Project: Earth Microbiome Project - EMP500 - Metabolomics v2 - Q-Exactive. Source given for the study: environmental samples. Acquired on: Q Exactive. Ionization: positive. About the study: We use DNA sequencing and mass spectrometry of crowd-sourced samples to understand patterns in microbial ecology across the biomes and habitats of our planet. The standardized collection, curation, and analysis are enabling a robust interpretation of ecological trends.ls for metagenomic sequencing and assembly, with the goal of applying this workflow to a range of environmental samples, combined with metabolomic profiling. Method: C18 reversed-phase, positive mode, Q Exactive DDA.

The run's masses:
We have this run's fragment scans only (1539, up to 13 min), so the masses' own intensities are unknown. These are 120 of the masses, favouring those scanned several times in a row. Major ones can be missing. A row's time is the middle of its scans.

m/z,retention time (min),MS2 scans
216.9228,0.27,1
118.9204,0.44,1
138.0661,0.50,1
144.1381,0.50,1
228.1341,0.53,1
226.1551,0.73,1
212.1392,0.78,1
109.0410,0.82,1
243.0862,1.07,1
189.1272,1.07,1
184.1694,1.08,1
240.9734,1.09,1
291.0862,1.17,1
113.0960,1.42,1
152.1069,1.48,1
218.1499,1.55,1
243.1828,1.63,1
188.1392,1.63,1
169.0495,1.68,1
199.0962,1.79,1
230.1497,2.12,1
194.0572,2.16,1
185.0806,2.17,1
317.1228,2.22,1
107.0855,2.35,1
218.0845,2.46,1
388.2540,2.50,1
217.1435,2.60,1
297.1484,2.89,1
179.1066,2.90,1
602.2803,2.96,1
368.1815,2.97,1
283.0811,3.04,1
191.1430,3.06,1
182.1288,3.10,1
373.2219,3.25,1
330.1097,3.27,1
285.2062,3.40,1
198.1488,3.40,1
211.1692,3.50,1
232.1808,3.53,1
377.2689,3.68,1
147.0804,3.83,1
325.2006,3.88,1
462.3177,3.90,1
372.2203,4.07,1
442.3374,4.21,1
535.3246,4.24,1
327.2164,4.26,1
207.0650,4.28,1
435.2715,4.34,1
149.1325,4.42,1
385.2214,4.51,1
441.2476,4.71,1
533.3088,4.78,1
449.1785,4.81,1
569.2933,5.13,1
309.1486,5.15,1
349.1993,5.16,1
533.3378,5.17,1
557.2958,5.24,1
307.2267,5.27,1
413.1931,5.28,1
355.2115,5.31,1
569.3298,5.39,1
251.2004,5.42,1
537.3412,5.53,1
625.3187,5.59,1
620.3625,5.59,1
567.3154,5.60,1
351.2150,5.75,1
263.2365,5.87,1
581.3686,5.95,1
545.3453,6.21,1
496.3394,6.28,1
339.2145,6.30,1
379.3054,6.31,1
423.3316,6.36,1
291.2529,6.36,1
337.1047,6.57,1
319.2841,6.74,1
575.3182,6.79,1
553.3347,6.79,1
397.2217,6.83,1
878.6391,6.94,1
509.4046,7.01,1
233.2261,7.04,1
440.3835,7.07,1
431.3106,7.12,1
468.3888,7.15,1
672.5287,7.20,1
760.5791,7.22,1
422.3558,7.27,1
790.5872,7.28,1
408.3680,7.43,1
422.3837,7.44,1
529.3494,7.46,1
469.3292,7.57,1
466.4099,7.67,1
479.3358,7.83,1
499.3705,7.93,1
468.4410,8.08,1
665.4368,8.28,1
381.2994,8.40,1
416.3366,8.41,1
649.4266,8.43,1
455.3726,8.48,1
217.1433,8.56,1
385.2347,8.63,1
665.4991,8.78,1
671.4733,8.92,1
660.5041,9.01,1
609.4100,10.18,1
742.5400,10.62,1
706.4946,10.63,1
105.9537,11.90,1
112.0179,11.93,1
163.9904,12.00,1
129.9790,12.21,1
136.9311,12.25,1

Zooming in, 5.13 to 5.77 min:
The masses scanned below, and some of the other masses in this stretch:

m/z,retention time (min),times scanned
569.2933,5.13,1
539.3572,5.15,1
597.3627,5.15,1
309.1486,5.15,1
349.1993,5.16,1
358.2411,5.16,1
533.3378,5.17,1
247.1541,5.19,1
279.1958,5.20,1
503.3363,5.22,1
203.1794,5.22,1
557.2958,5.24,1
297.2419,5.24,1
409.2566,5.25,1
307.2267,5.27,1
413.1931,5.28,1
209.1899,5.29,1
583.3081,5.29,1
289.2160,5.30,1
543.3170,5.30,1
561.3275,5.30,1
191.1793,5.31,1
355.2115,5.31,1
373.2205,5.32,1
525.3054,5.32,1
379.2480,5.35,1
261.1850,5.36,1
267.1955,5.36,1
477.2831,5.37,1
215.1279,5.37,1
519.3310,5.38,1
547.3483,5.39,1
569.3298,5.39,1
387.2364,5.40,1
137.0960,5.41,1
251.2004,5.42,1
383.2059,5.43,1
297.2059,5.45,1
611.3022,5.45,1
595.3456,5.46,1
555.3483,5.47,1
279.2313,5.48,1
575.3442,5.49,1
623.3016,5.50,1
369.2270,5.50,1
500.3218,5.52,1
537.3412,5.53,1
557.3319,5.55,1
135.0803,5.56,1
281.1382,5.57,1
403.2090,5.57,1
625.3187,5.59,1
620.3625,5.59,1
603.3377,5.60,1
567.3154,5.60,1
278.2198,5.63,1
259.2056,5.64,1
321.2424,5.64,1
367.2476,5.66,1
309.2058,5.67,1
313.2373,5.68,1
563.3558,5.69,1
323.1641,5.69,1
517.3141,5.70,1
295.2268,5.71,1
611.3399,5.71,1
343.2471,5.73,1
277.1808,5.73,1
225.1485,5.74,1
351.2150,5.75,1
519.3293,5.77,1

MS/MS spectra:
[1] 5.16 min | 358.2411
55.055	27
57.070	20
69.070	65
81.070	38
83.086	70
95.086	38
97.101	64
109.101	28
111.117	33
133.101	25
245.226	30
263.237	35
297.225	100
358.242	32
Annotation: Ion C19H36NO3S+; neutral C19H35NO3S, RDBE 3; structure open.
Fragment ions:
- 358.242 C19H36NO3S+ precursor
- 297.225 C18H33OS+ (CH3NO2 lost)
- 263.237 C18H31O+ (CH5NO2S lost)
- 245.226 C18H29+
- 133.101 C10H13+
- 111.117 C8H15+
- 109.101 C8H13+
- 97.101 C7H13+
- 95.086 C7H11+
- 83.086 C6H11+
- 81.070 C6H9+
- 69.070 C5H9+
- 57.070 C4H9+
- 55.055 C4H7+

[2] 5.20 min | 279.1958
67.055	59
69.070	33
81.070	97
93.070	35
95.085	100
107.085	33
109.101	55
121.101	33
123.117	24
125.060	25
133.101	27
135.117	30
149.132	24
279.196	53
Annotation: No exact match. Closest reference: FA 18:3;O ([M+H]+ 295.2268), shifted by -16.0313 (-CH4). Likely C17H26O3, observed as [M+H]+. The formula is firmer than the structure.
Fragment ions:
- 279.196 C17H27O3+ precursor
- 149.132 C11H17+
- 135.117 C10H15+
- 133.101 C10H13+
- 123.117 C9H15+
- 121.101 C9H13+
- 109.101 C8H13+
- 107.085 C8H11+
- 95.085 C7H11+
- 93.070 C7H9+
- 81.070 C6H9+
- 69.070 C5H9+
- 67.055 C5H7+

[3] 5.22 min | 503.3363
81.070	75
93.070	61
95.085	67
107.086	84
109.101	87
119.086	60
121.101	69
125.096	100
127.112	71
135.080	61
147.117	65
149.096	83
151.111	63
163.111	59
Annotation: Composition C30H47O6+; not identified further. (p = 0.99).
Fragment ions:
- 163.111 C11H15O+
- 151.111 C10H15O+
- 149.096 C10H13O+
- 147.117 C11H15+
- 135.080 C9H11O+
- 127.112 C8H15O+
- 125.096 C8H13O+
- 121.101 C9H13+
- 119.086 C9H11+
- 109.101 C8H13+
- 107.086 C8H11+
- 95.085 C7H11+
- 93.070 C7H9+
- 81.070 C6H9+

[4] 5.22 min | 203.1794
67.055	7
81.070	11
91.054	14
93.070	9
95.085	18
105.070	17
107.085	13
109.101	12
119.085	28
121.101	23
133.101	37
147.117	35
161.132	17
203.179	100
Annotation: Composition C15H23+; not identified further. (p = 1.00).
Fragment ions:
- 203.179 C15H23+ precursor
- 161.132 C12H17+ (C3H6 lost)
- 147.117 C11H15+ (C4H8 lost)
- 133.101 C10H13+ (C5H10 lost)
- 121.101 C9H13+ (C6H10 lost)
- 119.085 C9H11+ (C6H12 lost)
- 109.101 C8H13+ (C7H10 lost)
- 107.085 C8H11+ (C7H12 lost)
- 105.070 C8H9+ (C7H14 lost)
- 95.085 C7H11+
- 93.070 C7H9+
- 91.054 C7H7+
- 81.070 C6H9+
- 67.055 C5H7+

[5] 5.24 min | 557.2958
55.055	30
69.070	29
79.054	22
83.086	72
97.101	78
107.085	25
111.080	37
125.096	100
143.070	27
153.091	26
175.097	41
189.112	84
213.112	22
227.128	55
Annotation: Composition C28H45O11+; not identified further. (p = 0.95).
Fragment ions:
- 227.128 C12H19O4+
- 213.112 C11H17O4+
- 189.112 C9H17O4+
- 175.097 C8H15O4+
- 153.091 C9H13O2+
- 143.070 C7H11O3+
- 125.096 C8H13O+
- 111.080 C7H11O+
- 107.085 C8H11+
- 97.101 C7H13+
- 83.086 C6H11+
- 79.054 C6H7+
- 69.070 C5H9+
- 55.055 C4H7+

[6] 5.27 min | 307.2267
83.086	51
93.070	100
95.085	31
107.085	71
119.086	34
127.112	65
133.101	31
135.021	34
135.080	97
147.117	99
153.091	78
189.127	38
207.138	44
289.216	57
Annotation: Ion C19H31O3+, likely [M+H]+ of C19H30O3; structure open. (p = 0.79).
Fragment ions:
- 289.216 C19H29O2+ (H2O lost)
- 207.138 C13H19O2+
- 189.127 C13H17O+
- 153.091 C9H13O2+
- 147.117 C11H15+
- 135.080 C9H11O+
- 133.101 C10H13+
- 127.112 C8H15O+
- 119.086 C9H11+
- 107.085 C8H11+
- 95.085 C7H11+
- 93.070 C7H9+
- 83.086 C6H11+

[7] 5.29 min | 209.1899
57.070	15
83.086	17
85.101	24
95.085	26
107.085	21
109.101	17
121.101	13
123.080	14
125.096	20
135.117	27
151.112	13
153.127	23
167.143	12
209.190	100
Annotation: Composition C14H25O+; not identified further. (p = 1.00).
Fragment ions:
- 209.190 C14H25O+ precursor
- 167.143 C11H19O+ (C3H6 lost)
- 153.127 C10H17O+ (C4H8 lost)
- 151.112 C10H15O+ (C4H10 lost)
- 135.117 C10H15+ (C4H10O lost)
- 125.096 C8H13O+ (C6H12 lost)
- 123.080 C8H11O+ (C6H14 lost)
- 121.101 C9H13+ (C5H12O lost)
- 109.101 C8H13+
- 107.085 C8H11+
- 95.085 C7H11+
- 85.101 C6H13+
- 83.086 C6H11+
- 57.070 C4H9+

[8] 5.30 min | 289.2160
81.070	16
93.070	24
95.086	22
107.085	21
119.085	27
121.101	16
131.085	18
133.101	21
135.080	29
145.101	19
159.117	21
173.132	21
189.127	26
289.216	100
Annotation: Comes out with scan 6, and together they fit one molecule, C19H30O3, as [M+H]+ there and [M+H-H2O]+ here. So this ion is probably C19H29O2+.
Fragment ions:
- 289.216 C19H29O2+ precursor
- 189.127 C13H17O+
- 173.132 C13H17+
- 159.117 C12H15+
- 145.101 C11H13+
- 135.080 C9H11O+
- 133.101 C10H13+
- 131.085 C10H11+
- 121.101 C9H13+
- 119.085 C9H11+
- 107.085 C8H11+
- 95.086 C7H11+
- 93.070 C7H9+
- 81.070 C6H9+

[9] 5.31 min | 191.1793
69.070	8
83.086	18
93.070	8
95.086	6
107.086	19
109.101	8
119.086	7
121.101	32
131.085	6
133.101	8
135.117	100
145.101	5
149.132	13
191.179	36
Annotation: Composition C14H23+; not identified further. (p = 1.00).
Fragment ions:
- 191.179 C14H23+ precursor
- 149.132 C11H17+ (C3H6 lost)
- 135.117 C10H15+ (C4H8 lost)
- 133.101 C10H13+ (C4H10 lost)
- 121.101 C9H13+ (C5H10 lost)
- 119.086 C9H11+ (C5H12 lost)
- 109.101 C8H13+ (C6H10 lost)
- 107.086 C8H11+ (C6H12 lost)
- 95.086 C7H11+ (C7H12 lost)
- 93.070 C7H9+ (C7H14 lost)
- 83.086 C6H11+
- 69.070 C5H9+

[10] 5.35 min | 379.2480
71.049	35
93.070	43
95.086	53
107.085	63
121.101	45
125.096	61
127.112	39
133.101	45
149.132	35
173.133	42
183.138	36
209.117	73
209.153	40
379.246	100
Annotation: Ion C22H35O5+, likely [M+H]+ of C22H34O5; structure open. (p = 0.82).
Fragment ions:
- 379.246 C22H35O5+ precursor
- 209.153 C13H21O2+
- 209.117 C12H17O3+
- 183.138 C11H19O2+
- 173.133 C13H17+
- 149.132 C11H17+
- 133.101 C10H13+
- 127.112 C8H15O+
- 125.096 C8H13O+
- 121.101 C9H13+
- 107.085 C8H11+
- 95.086 C7H11+
- 93.070 C7H9+
- 71.049 C4H7O+

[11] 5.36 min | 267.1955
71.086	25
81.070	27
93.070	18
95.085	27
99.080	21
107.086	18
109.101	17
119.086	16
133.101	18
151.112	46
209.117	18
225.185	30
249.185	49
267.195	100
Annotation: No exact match. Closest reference: FA 18:3;O ([M+H]+ 295.2268), shifted by -28.0313 (-C2H4). Formula C16H26O3, [M+H]+. The link is tentative.
Fragment ions:
- 267.195 C16H27O3+ precursor
- 249.185 C16H25O2+ (H2O lost)
- 151.112 C10H15O+
- 133.101 C10H13+
- 119.086 C9H11+
- 109.101 C8H13+
- 107.086 C8H11+
- 99.080 C6H11O+
- 95.085 C7H11+
- 93.070 C7H9+
- 81.070 C6H9+
- 71.086 C5H11+

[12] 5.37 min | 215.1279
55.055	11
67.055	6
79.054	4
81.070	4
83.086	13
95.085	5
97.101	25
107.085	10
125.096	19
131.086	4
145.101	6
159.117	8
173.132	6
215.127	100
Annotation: Composition C11H19O4+; not identified further. (p = 1.00).
Fragment ions:
- 215.127 C11H19O4+ precursor
- 131.086 C10H11+
- 125.096 C8H13O+ (C3H6O3 lost)
- 107.085 C8H11+
- 97.101 C7H13+
- 95.085 C7H11+
- 83.086 C6H11+
- 81.070 C6H9+
- 79.054 C6H7+
- 67.055 C5H7+
- 55.055 C4H7+
Structure candidates, most likely first:
- 0.16 Ethylene azelate, O=C1CCCCCCCC(=O)OCCO1 as [M+H]+
- 0.08 9-(2-hydroxyethoxy)-9-oxononanoic acid, O=C(O)CCCCCCCC(=O)OCCO as [M+H-H2O]+ (in silico)
- 0.76 not listed

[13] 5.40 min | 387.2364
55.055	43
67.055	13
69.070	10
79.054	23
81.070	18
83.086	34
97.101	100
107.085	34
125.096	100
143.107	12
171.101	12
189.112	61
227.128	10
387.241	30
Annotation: Composition C20H35O7+; not identified further. (p = 1.00).
Fragment ions:
- 387.241 C20H35O7+ precursor
- 227.128 C12H19O4+
- 189.112 C9H17O4+
- 171.101 C9H15O3+
- 143.107 C8H15O2+
- 125.096 C8H13O+
- 107.085 C8H11+
- 97.101 C7H13+
- 83.086 C6H11+
- 81.070 C6H9+
- 79.054 C6H7+
- 69.070 C5H9+
- 67.055 C5H7+
- 55.055 C4H7+

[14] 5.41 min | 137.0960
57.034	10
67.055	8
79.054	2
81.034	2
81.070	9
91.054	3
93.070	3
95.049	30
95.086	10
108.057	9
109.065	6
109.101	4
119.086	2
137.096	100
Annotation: Composition C9H13O+; not identified further. (p = 1.00).
Fragment ions:
- 137.096 C9H13O+ precursor
- 119.086 C9H11+ (H2O lost)
- 109.101 C8H13+ (CO lost)
- 109.065 C7H9O+ (C2H4 lost)
- 108.057 C7H8O+•
- 95.086 C7H11+ (C2H2O lost)
- 95.049 C6H7O+ (C3H6 lost)
- 93.070 C7H9+ (C2H4O lost)
- 91.054 C7H7+ (C2H6O lost)
- 81.070 C6H9+ (C3H4O lost)
- 81.034 C5H5O+ (C4H8 lost)
- 79.054 C6H7+ (C3H6O lost)
- 67.055 C5H7+ (C4H6O lost)
- 57.034 C3H5O+ (C6H8 lost)

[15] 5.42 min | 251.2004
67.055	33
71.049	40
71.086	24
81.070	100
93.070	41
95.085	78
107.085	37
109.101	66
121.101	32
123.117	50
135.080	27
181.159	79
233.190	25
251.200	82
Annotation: Composition C16H27O2+; not identified further. (p = 1.00).
Fragment ions:
- 251.200 C16H27O2+ precursor
- 233.190 C16H25O+ (H2O lost)
- 181.159 C12H21O+ (C4H6O lost)
- 135.080 C9H11O+
- 123.117 C9H15+
- 121.101 C9H13+
- 109.101 C8H13+
- 107.085 C8H11+
- 95.085 C7H11+
- 93.070 C7H9+
- 81.070 C6H9+
- 71.086 C5H11+
- 71.049 C4H7O+
- 67.055 C5H7+

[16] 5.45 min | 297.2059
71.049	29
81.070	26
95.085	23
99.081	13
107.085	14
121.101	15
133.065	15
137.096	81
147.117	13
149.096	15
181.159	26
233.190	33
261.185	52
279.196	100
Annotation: Ion C17H29O4+, likely [M+H]+ of C17H28O4; structure open. (p = 0.81).
Fragment ions:
- 279.196 C17H27O3+ (H2O lost)
- 261.185 C17H25O2+ (2 H2O lost)
- 233.190 C16H25O+ (CH2O2 + H2O lost)
- 181.159 C12H21O+
- 149.096 C10H13O+
- 147.117 C11H15+
- 137.096 C9H13O+
- 133.065 C9H9O+
- 121.101 C9H13+
- 107.085 C8H11+
- 99.081 C6H11O+
- 95.085 C7H11+
- 81.070 C6H9+
- 71.049 C4H7O+

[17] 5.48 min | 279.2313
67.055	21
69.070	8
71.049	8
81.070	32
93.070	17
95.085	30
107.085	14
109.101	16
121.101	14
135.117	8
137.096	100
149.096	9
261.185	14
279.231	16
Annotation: Ion formula probably C18H31O2+. (p = 0.75).
Fragment ions:
- 279.231 C18H31O2+ precursor
- 149.096 C10H13O+
- 137.096 C9H13O+
- 135.117 C10H15+
- 121.101 C9H13+
- 109.101 C8H13+
- 107.085 C8H11+
- 95.085 C7H11+
- 93.070 C7H9+
- 81.070 C6H9+
- 71.049 C4H7O+
- 69.070 C5H9+
- 67.055 C5H7+

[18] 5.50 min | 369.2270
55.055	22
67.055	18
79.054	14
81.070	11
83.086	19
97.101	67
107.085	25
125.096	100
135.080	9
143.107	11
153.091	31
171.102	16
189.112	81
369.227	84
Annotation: Composition C20H33O6+; not identified further. (p = 0.98).
Fragment ions:
- 369.227 C20H33O6+ precursor
- 189.112 C9H17O4+
- 171.102 C9H15O3+
- 153.091 C9H13O2+
- 143.107 C8H15O2+
- 135.080 C9H11O+
- 125.096 C8H13O+
- 107.085 C8H11+
- 97.101 C7H13+
- 83.086 C6H11+
- 81.070 C6H9+
- 79.054 C6H7+
- 67.055 C5H7+
- 55.055 C4H7+

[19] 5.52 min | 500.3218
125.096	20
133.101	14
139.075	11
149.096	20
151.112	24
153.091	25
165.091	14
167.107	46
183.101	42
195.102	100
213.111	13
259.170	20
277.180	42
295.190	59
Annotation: Ion C26H46NO8+, likely [M+NH4]+ of C26H42O8; structure open. (p = 0.95).
Fragment ions:
- 295.190 C17H27O4+
- 277.180 C17H25O3+
- 259.170 C17H23O2+
- 213.111 C11H17O4+
- 195.102 C11H15O3+
- 183.101 C10H15O3+
- 167.107 C10H15O2+
- 165.091 C10H13O2+
- 153.091 C9H13O2+
- 151.112 C10H15O+
- 149.096 C10H13O+
- 139.075 C8H11O2+
- 133.101 C10H13+
- 125.096 C8H13O+

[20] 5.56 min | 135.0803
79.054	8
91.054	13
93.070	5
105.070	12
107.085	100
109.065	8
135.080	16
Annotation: Composition C9H11O+; not identified further. (p = 1.00). Class: Benzene and substituted derivatives.
Fragment ions:
- 135.080 C9H11O+ precursor
- 109.065 C7H9O+ (C2H2 lost)
- 107.085 C8H11+ (CO lost)
- 105.070 C8H9+ (CH2O lost)
- 93.070 C7H9+ (C2H2O lost)
- 91.054 C7H7+ (C2H4O lost)
- 79.054 C6H7+ (C3H4O lost)

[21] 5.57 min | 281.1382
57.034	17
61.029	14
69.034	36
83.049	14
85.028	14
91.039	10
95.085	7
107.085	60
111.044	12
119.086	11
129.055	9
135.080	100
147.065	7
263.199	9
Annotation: Composition C15H21O5+; not identified further. (p = 1.00).
Fragment ions:
- 147.065 C6H11O4+
- 135.080 C9H11O+
- 129.055 C6H9O3+
- 119.086 C9H11+
- 111.044 C6H7O2+
- 107.085 C8H11+
- 95.085 C7H11+
- 91.039 C3H7O3+
- 85.028 C4H5O2+
- 83.049 C5H7O+
- 69.034 C4H5O+
- 61.029 C2H5O2+
- 57.034 C3H5O+
Structure candidates for C15H22O6 [M+H-H2O]+, most likely first:
- 0.27 Cc1ccc(C2OC(CO)C(O)C(C(O)CO)O2)cc1C
- 0.09 Cc1ccc(C2OCC(O)C(C(O)C(O)CO)O2)cc1C
- 0.07 Cc1ccc(C2OCC(O)C(C(O)C(O)CO)O2)c(C)c1
- 0.57 not listed

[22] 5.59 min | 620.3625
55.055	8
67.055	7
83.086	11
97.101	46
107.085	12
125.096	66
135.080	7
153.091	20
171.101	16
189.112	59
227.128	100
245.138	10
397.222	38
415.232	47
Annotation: Ion formula probably C30H54NO12+.
Fragment ions:
- 415.232 C21H35O8+
- 397.222 C21H33O7+
- 245.138 C12H21O5+
- 227.128 C12H19O4+
- 189.112 C9H17O4+
- 171.101 C9H15O3+
- 153.091 C9H13O2+
- 135.080 C9H11O+
- 125.096 C8H13O+
- 107.085 C8H11+
- 97.101 C7H13+
- 83.086 C6H11+
- 67.055 C5H7+
- 55.055 C4H7+

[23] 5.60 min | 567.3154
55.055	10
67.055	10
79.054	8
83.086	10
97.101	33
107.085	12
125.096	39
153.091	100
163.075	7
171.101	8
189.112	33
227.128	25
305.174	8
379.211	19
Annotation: Ion formula probably C30H47O10+. Another ion of the same compound would help confirm this. (p = 0.61).
Fragment ions:
- 379.211 C21H31O6+
- 305.174 C18H25O4+
- 227.128 C12H19O4+
- 189.112 C9H17O4+
- 171.101 C9H15O3+
- 163.075 C10H11O2+
- 153.091 C9H13O2+
- 125.096 C8H13O+
- 107.085 C8H11+
- 97.101 C7H13+
- 83.086 C6H11+
- 79.054 C6H7+
- 67.055 C5H7+
- 55.055 C4H7+

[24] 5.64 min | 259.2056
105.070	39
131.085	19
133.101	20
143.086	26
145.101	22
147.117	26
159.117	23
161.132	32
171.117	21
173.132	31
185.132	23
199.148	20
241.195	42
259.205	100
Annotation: Composition C18H27O+; not identified further. (p = 1.00). Class: Fatty Acyls.
Fragment ions:
- 259.205 C18H27O+ precursor
- 241.195 C18H25+ (H2O lost)
- 199.148 C15H19+ (C3H8O lost)
- 185.132 C14H17+ (C4H10O lost)
- 173.132 C13H17+ (C5H10O lost)
- 171.117 C13H15+ (C5H12O lost)
- 161.132 C12H17+ (C6H10O lost)
- 159.117 C12H15+
- 147.117 C11H15+
- 145.101 C11H13+
- 143.086 C11H11+
- 133.101 C10H13+
- 131.085 C10H11+
- 105.070 C8H9+

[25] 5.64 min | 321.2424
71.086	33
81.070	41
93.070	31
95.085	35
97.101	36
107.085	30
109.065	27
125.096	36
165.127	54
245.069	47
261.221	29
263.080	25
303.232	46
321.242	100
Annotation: Composition C20H33O3+; not identified further. (p = 1.00).
Fragment ions:
- 321.242 C20H33O3+ precursor
- 303.232 C20H31O2+ (H2O lost)
- 261.221 C18H29O+ (C2H4O2 lost)
- 165.127 C11H17O+
- 125.096 C8H13O+
- 109.065 C7H9O+
- 107.085 C8H11+
- 97.101 C7H13+
- 95.085 C7H11+
- 93.070 C7H9+
- 81.070 C6H9+
- 71.086 C5H11+

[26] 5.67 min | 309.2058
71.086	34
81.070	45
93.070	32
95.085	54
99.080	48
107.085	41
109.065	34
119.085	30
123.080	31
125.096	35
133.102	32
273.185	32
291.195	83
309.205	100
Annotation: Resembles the [M+H-H2O]+ spectrum of FA 18:3;O2 (m/z 293.2111); the precursor differs by +O. Ion formula C18H29O4+. The formula is firmer than the structure.
Fragment ions:
- 309.205 C18H29O4+ precursor
- 291.195 C18H27O3+ (H2O lost)
- 133.102 C10H13+
- 125.096 C8H13O+
- 123.080 C8H11O+
- 119.085 C9H11+
- 109.065 C7H9O+
- 107.085 C8H11+
- 99.080 C6H11O+
- 95.085 C7H11+
- 93.070 C7H9+
- 81.070 C6H9+

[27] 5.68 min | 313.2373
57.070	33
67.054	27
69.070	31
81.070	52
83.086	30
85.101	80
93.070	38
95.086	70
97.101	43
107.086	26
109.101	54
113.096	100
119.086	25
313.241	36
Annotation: Level 3: related to FA 18:2;O, with +O (+15.9949 Da). That gives C18H32O4 ([M+H]+). Treat the relationship as a lead only.
Fragment ions:
- 119.086 C9H11+
- 113.096 C7H13O+
- 109.101 C8H13+
- 107.086 C8H11+
- 97.101 C7H13+
- 95.086 C7H11+
- 93.070 C7H9+
- 85.101 C6H13+
- 83.086 C6H11+
- 81.070 C6H9+
- 69.070 C5H9+
- 67.054 C5H7+
- 57.070 C4H9+

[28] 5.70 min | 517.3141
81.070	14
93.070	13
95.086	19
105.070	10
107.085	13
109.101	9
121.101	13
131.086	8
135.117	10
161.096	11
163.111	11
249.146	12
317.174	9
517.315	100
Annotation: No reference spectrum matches. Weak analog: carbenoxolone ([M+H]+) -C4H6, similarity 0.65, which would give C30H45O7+. Tentative formulas, best first: C28H46NaO7+ 0.11. Small ions: 163.111 C11H15O+, 135.117 C10H15+, 131.086 C10H11+, 121.101 C9H13+, 109.101 C8H13+, 107.085 C8H11+, 105.070 C8H9+, 95.086 C7H11+, 93.070 C7H9+, 81.070 C6H9+.

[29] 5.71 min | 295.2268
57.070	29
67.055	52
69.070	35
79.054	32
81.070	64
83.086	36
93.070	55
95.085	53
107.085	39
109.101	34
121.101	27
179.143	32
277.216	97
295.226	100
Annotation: Appears at about the same time as scan 27, and together they fit one molecule, C18H32O4, as [M+H]+ there and [M+H-H2O]+ here. The ion is then C18H31O3+.
Fragment ions:
- 295.226 C18H31O3+ precursor
- 277.216 C18H29O2+ (H2O lost)
- 179.143 C12H19O+
- 121.101 C9H13+
- 109.101 C8H13+
- 107.085 C8H11+
- 95.085 C7H11+
- 93.070 C7H9+
- 83.086 C6H11+
- 81.070 C6H9+
- 79.054 C6H7+
- 69.070 C5H9+
- 67.055 C5H7+
- 57.070 C4H9+

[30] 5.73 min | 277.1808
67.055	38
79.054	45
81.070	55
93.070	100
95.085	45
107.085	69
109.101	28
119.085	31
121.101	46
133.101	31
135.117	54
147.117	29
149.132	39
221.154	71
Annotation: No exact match. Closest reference: FA 18:4;O ([M+H-H2O]+ 275.2006), shifted by +1.9793 (+O -CH2). That gives C17H25O3+. Treat the relationship as a lead only.
Fragment ions:
- 221.154 C14H21O2+ (C3H4O lost)
- 147.117 C11H15+
- 135.117 C10H15+
- 133.101 C10H13+
- 121.101 C9H13+
- 119.085 C9H11+
- 109.101 C8H13+
- 107.085 C8H11+
- 95.085 C7H11+
- 93.070 C7H9+
- 81.070 C6H9+
- 79.054 C6H7+
- 67.055 C5H7+

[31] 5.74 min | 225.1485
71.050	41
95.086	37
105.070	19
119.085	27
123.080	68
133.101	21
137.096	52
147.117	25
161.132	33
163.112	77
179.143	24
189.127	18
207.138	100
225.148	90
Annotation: Ion C13H21O3+, likely [M+H]+ of C13H20O3; structure open. (p = 0.72).
Fragment ions:
- 225.148 C13H21O3+ precursor
- 207.138 C13H19O2+ (H2O lost)
- 189.127 C13H17O+ (2 H2O lost)
- 179.143 C12H19O+ (CH2O2 lost)
- 163.112 C11H15O+ (C2H6O2 lost)
- 161.132 C12H17+ (CH2O2 + H2O lost)
- 147.117 C11H15+ (C2H6O3 lost)
- 137.096 C9H13O+ (C4H8O2 lost)
- 133.101 C10H13+ (C3H8O3 lost)
- 123.080 C8H11O+
- 119.085 C9H11+
- 105.070 C8H9+
- 95.086 C7H11+

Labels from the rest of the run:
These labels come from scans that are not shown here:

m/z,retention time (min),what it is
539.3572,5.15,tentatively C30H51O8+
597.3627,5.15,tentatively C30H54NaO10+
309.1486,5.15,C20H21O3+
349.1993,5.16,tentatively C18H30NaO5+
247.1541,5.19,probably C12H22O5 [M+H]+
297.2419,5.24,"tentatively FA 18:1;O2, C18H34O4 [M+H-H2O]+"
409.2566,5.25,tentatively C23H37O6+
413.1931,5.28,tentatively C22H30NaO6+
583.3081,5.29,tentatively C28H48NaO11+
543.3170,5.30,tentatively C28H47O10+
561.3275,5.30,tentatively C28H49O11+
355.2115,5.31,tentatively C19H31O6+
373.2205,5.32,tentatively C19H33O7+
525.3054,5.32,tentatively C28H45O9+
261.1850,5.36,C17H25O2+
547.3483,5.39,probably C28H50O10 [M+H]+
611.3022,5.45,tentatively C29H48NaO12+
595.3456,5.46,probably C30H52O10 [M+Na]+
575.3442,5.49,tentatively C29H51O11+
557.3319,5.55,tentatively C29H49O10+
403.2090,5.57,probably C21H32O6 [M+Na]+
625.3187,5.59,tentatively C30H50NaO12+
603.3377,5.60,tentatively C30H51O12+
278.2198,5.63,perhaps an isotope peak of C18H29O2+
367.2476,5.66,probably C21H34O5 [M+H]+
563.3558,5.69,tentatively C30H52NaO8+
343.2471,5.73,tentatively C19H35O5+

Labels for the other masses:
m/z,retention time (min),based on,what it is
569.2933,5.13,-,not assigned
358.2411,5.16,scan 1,C19H36NO3S+
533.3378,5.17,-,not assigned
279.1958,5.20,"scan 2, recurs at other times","probably C17H26O3 [M+H]+ (perhaps background, or a peak's tail)"
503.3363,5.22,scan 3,C30H47O6+
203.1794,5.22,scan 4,C15H23+
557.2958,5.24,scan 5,C28H45O11+
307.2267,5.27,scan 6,probably C19H30O3 [M+H]+
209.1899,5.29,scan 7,C14H25O+
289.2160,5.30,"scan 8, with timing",probably [M+H-H2O]+ of the molecule that gives 307.2267 (C19H30O3)
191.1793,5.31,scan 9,C14H23+
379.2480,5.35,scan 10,probably C22H34O5 [M+H]+
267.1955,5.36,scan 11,probably C16H26O3 [M+H]+
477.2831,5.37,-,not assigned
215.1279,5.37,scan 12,C11H19O4+
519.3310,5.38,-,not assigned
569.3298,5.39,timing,probably [M+Na]+ of the molecule that gives 547.3483 (C28H50O10)
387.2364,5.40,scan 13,C20H35O7+
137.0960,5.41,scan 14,C9H13O+
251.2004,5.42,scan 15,C16H27O2+
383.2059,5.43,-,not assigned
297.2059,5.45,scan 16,probably C17H28O4 [M+H]+
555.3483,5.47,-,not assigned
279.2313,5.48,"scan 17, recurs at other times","tentatively C18H31O2+ (perhaps background, or a peak's tail)"
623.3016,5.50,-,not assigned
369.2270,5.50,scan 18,C20H33O6+
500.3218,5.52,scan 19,probably C26H42O8 [M+NH4]+
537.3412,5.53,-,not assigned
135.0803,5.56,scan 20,C9H11O+
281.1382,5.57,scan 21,C15H21O5+
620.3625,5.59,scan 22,tentatively C30H54NO12+
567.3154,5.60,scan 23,tentatively C30H47O10+
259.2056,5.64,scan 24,C18H27O+
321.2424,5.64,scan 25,C20H33O3+
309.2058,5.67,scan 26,C18H29O4+
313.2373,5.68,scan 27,probably C18H32O4 [M+H]+
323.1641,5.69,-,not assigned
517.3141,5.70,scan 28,not assigned
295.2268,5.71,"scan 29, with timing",probably [M+H-H2O]+ of the molecule that gives 313.2373 (C18H32O4)
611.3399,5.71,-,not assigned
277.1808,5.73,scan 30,C17H25O3+
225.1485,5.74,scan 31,probably C13H20O3 [M+H]+
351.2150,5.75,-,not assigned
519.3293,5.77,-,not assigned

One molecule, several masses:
- At 5.27 min, 2 masses probably come from one molecule, C19H30O3: 307.2267 [M+H]+ and 289.2160 [M+H-H2O]+.
- At 5.39 min, 2 masses probably come from one molecule, C28H50O10: 547.3483 [M+H]+ and 569.3298 [M+Na]+.
- At 5.68 min, 2 masses probably come from one molecule, C18H32O4: 313.2373 [M+H]+ and 295.2268 [M+H-H2O]+.